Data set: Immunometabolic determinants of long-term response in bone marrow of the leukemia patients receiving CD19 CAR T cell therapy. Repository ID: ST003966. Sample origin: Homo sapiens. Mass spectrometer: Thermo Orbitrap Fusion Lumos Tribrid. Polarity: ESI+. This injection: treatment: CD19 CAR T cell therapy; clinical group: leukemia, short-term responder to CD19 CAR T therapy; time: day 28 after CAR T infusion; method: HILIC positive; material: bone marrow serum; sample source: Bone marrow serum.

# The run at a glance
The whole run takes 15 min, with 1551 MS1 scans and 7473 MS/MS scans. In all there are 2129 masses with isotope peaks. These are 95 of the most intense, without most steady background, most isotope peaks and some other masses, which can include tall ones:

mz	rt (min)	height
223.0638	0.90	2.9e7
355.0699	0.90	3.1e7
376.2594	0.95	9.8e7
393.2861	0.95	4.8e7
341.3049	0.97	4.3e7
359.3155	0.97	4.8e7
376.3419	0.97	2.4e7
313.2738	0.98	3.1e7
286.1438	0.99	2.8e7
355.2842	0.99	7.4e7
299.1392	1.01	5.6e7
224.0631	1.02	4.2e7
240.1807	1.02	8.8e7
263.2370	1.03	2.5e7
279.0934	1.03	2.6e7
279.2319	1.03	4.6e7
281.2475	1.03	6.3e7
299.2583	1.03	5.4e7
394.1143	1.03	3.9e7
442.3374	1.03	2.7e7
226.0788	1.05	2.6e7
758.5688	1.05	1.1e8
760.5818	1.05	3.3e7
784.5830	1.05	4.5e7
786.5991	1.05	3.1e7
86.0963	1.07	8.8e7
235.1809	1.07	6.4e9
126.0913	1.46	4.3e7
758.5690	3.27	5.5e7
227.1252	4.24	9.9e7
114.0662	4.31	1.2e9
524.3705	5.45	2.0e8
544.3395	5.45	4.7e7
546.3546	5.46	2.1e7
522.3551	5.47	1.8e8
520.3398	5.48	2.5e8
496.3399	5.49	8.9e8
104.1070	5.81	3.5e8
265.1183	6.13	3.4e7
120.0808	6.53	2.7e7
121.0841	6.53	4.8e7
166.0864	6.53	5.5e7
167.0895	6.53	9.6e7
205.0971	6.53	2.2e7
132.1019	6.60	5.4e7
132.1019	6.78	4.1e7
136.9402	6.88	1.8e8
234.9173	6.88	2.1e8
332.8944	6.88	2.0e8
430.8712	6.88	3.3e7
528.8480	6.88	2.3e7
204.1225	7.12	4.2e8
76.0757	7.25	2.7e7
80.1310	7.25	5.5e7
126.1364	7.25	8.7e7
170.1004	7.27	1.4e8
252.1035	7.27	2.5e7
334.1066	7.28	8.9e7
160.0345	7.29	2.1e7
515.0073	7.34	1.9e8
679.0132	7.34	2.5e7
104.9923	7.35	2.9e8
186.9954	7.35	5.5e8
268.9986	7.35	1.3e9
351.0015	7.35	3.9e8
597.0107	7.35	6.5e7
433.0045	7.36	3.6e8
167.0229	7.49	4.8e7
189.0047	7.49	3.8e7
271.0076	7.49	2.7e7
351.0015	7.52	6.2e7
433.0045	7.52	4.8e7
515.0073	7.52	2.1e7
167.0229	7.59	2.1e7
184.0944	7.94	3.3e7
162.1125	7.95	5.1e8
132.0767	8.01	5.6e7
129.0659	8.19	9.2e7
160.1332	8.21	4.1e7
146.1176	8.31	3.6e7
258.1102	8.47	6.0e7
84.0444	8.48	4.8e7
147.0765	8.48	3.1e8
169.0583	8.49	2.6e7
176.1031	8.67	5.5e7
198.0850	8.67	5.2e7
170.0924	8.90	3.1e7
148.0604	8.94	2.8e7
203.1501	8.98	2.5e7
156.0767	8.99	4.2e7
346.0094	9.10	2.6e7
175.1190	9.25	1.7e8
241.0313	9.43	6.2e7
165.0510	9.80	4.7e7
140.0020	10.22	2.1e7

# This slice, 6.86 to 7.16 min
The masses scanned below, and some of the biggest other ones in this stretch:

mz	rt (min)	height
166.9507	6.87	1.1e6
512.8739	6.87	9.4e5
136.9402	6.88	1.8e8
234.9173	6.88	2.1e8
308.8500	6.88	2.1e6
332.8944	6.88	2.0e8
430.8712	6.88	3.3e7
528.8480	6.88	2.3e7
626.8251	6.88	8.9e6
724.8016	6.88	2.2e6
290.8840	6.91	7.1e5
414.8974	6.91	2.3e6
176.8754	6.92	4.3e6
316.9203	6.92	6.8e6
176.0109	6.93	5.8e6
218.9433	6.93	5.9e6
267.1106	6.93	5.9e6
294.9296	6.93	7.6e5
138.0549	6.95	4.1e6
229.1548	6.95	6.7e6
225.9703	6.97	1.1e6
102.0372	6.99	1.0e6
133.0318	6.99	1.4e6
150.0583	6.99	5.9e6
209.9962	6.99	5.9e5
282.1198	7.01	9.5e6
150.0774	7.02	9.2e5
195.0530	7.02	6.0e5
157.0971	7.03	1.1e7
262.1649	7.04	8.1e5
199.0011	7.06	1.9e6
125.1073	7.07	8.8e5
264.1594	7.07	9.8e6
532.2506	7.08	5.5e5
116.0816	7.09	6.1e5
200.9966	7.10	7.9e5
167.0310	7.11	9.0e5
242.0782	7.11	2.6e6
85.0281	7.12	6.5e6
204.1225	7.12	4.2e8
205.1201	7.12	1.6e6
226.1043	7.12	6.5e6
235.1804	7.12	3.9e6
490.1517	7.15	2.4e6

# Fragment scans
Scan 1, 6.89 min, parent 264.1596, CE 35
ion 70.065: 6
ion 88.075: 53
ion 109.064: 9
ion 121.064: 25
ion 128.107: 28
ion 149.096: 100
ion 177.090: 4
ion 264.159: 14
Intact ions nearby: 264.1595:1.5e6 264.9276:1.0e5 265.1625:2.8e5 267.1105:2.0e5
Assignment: Composition C15H22NO3+; not identified further. Class: Organooxygen compounds.
Peak formulas, by exact mass:
70.065 = C4H8N+
88.075 = C4H10NO+
109.064 = C7H9O+
121.064 = C8H9O+
128.107 = C7H14NO+
149.096 = C10H13O+
264.159 = precursor

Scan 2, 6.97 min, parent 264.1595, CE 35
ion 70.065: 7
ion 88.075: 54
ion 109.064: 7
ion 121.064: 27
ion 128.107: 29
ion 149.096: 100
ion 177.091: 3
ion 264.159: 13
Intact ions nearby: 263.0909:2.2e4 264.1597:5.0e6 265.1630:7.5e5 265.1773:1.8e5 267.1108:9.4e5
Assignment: Composition C15H22NO3+; not identified further. Class: Organooxygen compounds.
Peak formulas, by exact mass:
70.065 = C4H8N+
88.075 = C4H10NO+
109.064 = C7H9O+
121.064 = C8H9O+
128.107 = C7H14NO+
149.096 = C10H13O+
264.159 = precursor

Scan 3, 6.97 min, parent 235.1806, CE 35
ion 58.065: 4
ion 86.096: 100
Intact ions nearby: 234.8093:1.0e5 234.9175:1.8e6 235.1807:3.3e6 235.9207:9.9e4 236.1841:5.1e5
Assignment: Likely formula C14H22N2O ([M+H]+, ion C14H23N2O+).
Peak formulas, by exact mass:
58.065 = C3H8N+
86.096 = C5H12N+

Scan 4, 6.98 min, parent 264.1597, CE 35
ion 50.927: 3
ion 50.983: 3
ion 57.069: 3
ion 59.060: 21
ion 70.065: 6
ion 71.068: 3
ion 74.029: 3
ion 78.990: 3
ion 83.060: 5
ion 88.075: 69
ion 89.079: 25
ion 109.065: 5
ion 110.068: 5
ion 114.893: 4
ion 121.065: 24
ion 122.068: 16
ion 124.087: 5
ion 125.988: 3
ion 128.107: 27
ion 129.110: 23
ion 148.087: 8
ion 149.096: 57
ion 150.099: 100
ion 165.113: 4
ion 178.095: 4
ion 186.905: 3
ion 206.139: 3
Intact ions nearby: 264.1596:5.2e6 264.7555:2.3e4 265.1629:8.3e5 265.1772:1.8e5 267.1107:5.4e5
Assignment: Likely formula C15H21NO3 ([M+H]+, ion C15H22NO3+). Much of the strong signal is not assigned to this ion.

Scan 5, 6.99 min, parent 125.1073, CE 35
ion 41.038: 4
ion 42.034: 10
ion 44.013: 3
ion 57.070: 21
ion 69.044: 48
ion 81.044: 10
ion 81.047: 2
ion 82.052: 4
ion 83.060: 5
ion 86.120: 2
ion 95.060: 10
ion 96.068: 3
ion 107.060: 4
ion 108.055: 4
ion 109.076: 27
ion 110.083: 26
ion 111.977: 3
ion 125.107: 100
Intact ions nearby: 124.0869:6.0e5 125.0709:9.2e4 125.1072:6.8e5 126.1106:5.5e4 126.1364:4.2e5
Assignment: Composition C7H13N2+; not identified further. Class: Azoles.
Peak formulas, by exact mass:
41.038 = C3H5+ (loss of C4H8N2)
42.034 = C2H4N+ (loss of C5H9N)
57.070 = C4H9+ (loss of C3H4N2)
69.044 = C3H5N2+ (loss of C4H8)
81.044 = C4H5N2+ (loss of C3H8)
83.060 = C4H7N2+ (loss of C3H6)
95.060 = C5H7N2+ (loss of C2H6)
109.076 = C6H9N2+ (loss of CH4)
125.107 = precursor

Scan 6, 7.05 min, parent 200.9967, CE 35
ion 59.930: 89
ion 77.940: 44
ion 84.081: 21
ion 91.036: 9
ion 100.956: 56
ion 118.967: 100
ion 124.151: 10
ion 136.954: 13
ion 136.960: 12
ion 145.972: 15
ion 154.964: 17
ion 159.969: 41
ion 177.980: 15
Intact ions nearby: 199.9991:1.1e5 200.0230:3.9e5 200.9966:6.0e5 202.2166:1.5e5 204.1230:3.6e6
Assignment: Likely inorganic or metal-containing ion.

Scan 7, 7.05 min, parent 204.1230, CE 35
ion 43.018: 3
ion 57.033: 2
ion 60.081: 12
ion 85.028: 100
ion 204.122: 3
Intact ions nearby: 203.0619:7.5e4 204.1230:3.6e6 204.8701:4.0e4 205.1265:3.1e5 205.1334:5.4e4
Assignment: Composition C9H18NO4+; not identified further. Class: Carboxylic acids and derivatives.
Peak formulas, by exact mass:
60.081 = C3H10N+
85.028 = C4H5O2+
204.122 = precursor

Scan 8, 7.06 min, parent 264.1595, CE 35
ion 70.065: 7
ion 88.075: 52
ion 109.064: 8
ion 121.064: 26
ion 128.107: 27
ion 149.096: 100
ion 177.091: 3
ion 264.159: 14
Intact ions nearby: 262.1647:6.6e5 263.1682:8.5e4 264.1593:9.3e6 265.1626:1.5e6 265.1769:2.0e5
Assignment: Composition C15H22NO3+; not identified further. Class: Organooxygen compounds.
Peak formulas, by exact mass:
70.065 = C4H8N+
88.075 = C4H10NO+
109.064 = C7H9O+
121.064 = C8H9O+
128.107 = C7H14NO+
149.096 = C10H13O+
264.159 = precursor

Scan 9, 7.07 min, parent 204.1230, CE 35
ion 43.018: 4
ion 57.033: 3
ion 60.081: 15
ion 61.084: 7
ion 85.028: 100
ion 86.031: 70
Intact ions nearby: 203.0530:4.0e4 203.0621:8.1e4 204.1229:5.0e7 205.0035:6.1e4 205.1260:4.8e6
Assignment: Composition C9H18NO4+; not identified further. Class: Fatty Acyls.
Peak formulas, by exact mass:
60.081 = C3H10N+
85.028 = C4H5O2+

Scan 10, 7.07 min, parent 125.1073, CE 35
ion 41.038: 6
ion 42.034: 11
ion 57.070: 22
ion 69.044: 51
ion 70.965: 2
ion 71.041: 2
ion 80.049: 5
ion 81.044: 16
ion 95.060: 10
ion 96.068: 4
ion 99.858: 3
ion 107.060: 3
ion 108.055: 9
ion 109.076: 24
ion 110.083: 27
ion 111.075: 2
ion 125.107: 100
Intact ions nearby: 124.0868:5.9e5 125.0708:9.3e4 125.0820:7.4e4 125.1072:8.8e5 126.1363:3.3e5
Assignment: Composition C7H13N2+; not identified further. Class: Azoles.
Peak formulas, by exact mass:
41.038 = C3H5+ (loss of C4H8N2)
42.034 = C2H4N+ (loss of C5H9N)
57.070 = C4H9+ (loss of C3H4N2)
69.044 = C3H5N2+ (loss of C4H8)
80.049 = C5H6N+ (loss of C2H7N)
81.044 = C4H5N2+ (loss of C3H8)
95.060 = C5H7N2+ (loss of C2H6)
109.076 = C6H9N2+ (loss of CH4)
125.107 = precursor

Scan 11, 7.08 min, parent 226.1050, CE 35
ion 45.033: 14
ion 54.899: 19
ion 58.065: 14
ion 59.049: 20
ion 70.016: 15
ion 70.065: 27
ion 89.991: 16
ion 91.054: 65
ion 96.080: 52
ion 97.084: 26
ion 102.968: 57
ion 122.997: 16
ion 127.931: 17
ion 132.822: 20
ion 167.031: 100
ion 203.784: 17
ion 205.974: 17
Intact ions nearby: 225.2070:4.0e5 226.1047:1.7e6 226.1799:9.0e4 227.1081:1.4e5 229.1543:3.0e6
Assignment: Appears at about the same time as scan 7, and together they fit one molecule, C9H17NO4, as [M+H]+ there and [M+Na]+ here. Tentatively Acetylcarnitine, CC(=O)OC(CC(=O)O)C[N+](C)(C)C (C9H17NO4, [M+Na]+).
Ranked candidates:
Acetylcarnitine, CC(=O)OC(CC(=O)O)C[N+](C)(C)C as [M+Na]+ (56%)
C[N+](C)(C)CC(CC(=O)[O-])CC(=O)O as [M+Na]+ (in silico) (3%)
none of these (41%)
Peak formulas, by exact mass:
45.033 = C2H5O+
58.065 = C3H8N+
59.049 = C3H7O+
70.065 = C4H8N+
91.054 = C7H7+
96.080 = C6H10N+
167.031 = C6H8NaO4+ (loss of C3H9N)

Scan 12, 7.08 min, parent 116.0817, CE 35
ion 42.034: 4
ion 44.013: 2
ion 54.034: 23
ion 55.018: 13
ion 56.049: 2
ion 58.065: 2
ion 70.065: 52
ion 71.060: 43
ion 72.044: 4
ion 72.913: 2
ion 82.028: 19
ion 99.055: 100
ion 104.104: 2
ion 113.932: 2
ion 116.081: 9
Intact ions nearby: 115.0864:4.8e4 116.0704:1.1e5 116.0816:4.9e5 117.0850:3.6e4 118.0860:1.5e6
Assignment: Tentatively 4-amino-4-iminobutanamide, N=C(N)CCC(N)=O (C4H9N3O, [M+H]+).
Ranked candidates for C4H9N3O [M+H]+:
4-amino-4-iminobutanamide, N=C(N)CCC(N)=O (58%)
none of these (42%)
Peak formulas, by exact mass:
42.034 = C2H4N+ (loss of C2H6N2O)
54.034 = C3H4N+ (loss of CH6N2O)
55.018 = C3H3O+ (loss of CH7N3)
71.060 = C3H7N2+ (loss of CH3NO)
72.044 = C3H6NO+ (loss of CH4N2)
99.055 = C4H7N2O+ (loss of NH3)
116.081 = precursor

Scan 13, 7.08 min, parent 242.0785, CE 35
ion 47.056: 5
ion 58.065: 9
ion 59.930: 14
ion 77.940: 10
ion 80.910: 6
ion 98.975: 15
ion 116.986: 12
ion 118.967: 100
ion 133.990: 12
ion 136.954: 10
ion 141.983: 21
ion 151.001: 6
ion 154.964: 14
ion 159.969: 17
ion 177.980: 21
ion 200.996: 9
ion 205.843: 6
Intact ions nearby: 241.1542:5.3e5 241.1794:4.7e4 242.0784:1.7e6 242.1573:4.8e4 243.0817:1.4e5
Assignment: Elutes with scan 11, and together they fit one molecule, C9H17NO4, as [M+Na]+ there and [M+K]+ here. The ion is then C9H17KNO4+.

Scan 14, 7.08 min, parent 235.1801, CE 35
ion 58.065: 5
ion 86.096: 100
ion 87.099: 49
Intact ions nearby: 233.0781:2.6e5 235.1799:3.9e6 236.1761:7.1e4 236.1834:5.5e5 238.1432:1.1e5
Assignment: Likely formula C14H22N2O ([M+H]+, ion C14H23N2O+). Class: Benzene and substituted derivatives.
Peak formulas, by exact mass:
58.065 = C3H8N+
86.096 = C5H12N+

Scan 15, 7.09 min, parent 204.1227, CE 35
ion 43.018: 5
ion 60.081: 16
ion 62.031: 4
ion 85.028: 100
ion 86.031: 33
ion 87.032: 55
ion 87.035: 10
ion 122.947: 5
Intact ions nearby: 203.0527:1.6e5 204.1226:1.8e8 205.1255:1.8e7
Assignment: Elutes with scan 11, and the two masses fit one molecule, C9H17NO4, as [M+Na]+ there and [M+H]+ here. The ion is then C9H18NO4+.
Peak formulas, by exact mass:
43.018 = C2H3O+
60.081 = C3H10N+
85.028 = C4H5O2+

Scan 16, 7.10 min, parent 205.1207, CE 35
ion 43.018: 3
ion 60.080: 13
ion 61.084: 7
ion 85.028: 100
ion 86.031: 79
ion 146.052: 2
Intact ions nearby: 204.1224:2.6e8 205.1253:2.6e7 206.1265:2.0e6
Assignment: Low-mass fragments fit 85.028 C4H5O2+, 60.080 C3H10N+. The spectrum may be mixed.

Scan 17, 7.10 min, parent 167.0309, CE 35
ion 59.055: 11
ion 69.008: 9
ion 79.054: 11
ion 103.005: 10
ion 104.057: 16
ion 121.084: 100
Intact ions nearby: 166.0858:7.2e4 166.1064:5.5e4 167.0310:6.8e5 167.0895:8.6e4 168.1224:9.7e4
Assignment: Elutes with scan 11, which has this ion among its fragments, so it may be a piece formed before the scan. Going by this scan only: Unassigned.

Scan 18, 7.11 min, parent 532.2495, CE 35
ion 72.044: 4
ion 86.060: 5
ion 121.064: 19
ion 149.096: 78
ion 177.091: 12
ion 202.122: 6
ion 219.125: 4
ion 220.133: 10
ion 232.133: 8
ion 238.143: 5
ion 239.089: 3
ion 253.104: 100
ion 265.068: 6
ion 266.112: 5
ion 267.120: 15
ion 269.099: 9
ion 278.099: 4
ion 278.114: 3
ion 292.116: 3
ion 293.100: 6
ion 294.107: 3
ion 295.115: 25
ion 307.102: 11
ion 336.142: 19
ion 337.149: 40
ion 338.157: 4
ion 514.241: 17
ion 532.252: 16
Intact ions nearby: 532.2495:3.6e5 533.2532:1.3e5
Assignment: Low-mass fragments fit 149.096 C10H13O+, 121.064 C8H9O+, 86.060 C4H8NO+. Ranked ion formulas (unconfirmed): C30H37F3NO2S+, score 0.24.

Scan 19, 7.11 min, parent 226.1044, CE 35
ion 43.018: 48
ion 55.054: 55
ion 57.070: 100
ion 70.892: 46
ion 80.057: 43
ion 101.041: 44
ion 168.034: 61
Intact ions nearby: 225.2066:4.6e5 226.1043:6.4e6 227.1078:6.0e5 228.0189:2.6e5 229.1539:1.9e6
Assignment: Appears at about the same time as scan 7, and the two masses fit one molecule, C9H17NO4, as [M+H]+ there and [M+Na]+ here. So this ion is probably C9H17NNaO4+.
Peak formulas, by exact mass:
43.018 = C2H3O+
55.054 = C4H7+
57.070 = C4H9+

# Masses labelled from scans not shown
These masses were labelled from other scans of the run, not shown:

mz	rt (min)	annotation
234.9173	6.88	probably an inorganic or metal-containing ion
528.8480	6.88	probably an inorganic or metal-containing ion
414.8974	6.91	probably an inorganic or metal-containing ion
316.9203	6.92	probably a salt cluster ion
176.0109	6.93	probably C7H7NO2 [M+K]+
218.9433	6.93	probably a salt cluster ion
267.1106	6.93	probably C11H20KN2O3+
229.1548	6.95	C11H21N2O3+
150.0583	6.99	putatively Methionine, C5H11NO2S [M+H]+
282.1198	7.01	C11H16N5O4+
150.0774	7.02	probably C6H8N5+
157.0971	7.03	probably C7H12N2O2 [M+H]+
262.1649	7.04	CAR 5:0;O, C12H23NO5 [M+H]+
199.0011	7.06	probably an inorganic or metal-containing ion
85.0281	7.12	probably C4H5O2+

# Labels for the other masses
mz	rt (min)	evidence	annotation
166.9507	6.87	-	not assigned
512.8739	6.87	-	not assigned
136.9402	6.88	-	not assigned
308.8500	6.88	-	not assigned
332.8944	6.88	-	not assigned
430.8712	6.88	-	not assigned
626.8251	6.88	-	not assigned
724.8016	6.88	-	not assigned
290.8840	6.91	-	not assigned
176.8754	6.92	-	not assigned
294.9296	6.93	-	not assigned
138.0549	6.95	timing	probably [M+H]+ of the molecule that gives 176.0109 (C7H7NO2)
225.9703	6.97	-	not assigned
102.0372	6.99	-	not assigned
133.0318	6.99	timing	probably [M+H-NH3]+ of the molecule that gives 150.0583 (putatively Methionine)
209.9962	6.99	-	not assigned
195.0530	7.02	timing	probably [M+K]+ of the molecule that gives 157.0971 (C7H12N2O2)
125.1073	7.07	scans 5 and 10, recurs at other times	C7H13N2+ (perhaps background, or a peak's tail)
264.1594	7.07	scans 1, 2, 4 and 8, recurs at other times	probably C15H21NO3 [M+H]+ (the spectrum may be mixed) (perhaps background, or a peak's tail)
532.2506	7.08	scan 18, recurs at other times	not assigned (perhaps background, or a peak's tail)
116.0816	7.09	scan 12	tentatively 4-amino-4-iminobutanamide, C4H9N3O [M+H]+
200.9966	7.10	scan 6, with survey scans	probably an isotope peak of 199.0011
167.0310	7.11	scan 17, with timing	probably an in-source fragment of the molecule that gives 226.1043 (tentatively Acetylcarnitine)
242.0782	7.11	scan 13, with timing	probably [M+K]+ of the molecule that gives 226.1043 (tentatively Acetylcarnitine)
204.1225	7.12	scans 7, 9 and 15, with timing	probably [M+H]+ of the molecule that gives 226.1043 (tentatively Acetylcarnitine)
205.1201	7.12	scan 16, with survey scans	probably an isotope peak of 204.1225
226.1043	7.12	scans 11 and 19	tentatively Acetylcarnitine, C9H17NO4 [M+Na]+
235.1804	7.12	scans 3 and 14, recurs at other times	probably C14H22N2O [M+H]+ (perhaps background, or a peak's tail)
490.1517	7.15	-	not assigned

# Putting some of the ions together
- At 6.93 min, 2 masses probably come from one molecule, C7H7NO2: 176.0109 [M+K]+ and 138.0549 [M+H]+.
- At 6.99 min, 2 masses probably come from one molecule, putatively Methionine (C5H11NO2S): 150.0583 [M+H]+ and 133.0318 [M+H-NH3]+.
- At 7.03 min, 2 masses probably come from one molecule, C7H12N2O2: 157.0971 [M+H]+ and 195.0530 [M+K]+.
- At 7.12 min, 4 masses probably come from one molecule, tentatively Acetylcarnitine (C9H17NO4): 226.1043 [M+Na]+, 204.1225 [M+H]+, 242.0782 [M+K]+ and 167.0310 fragment.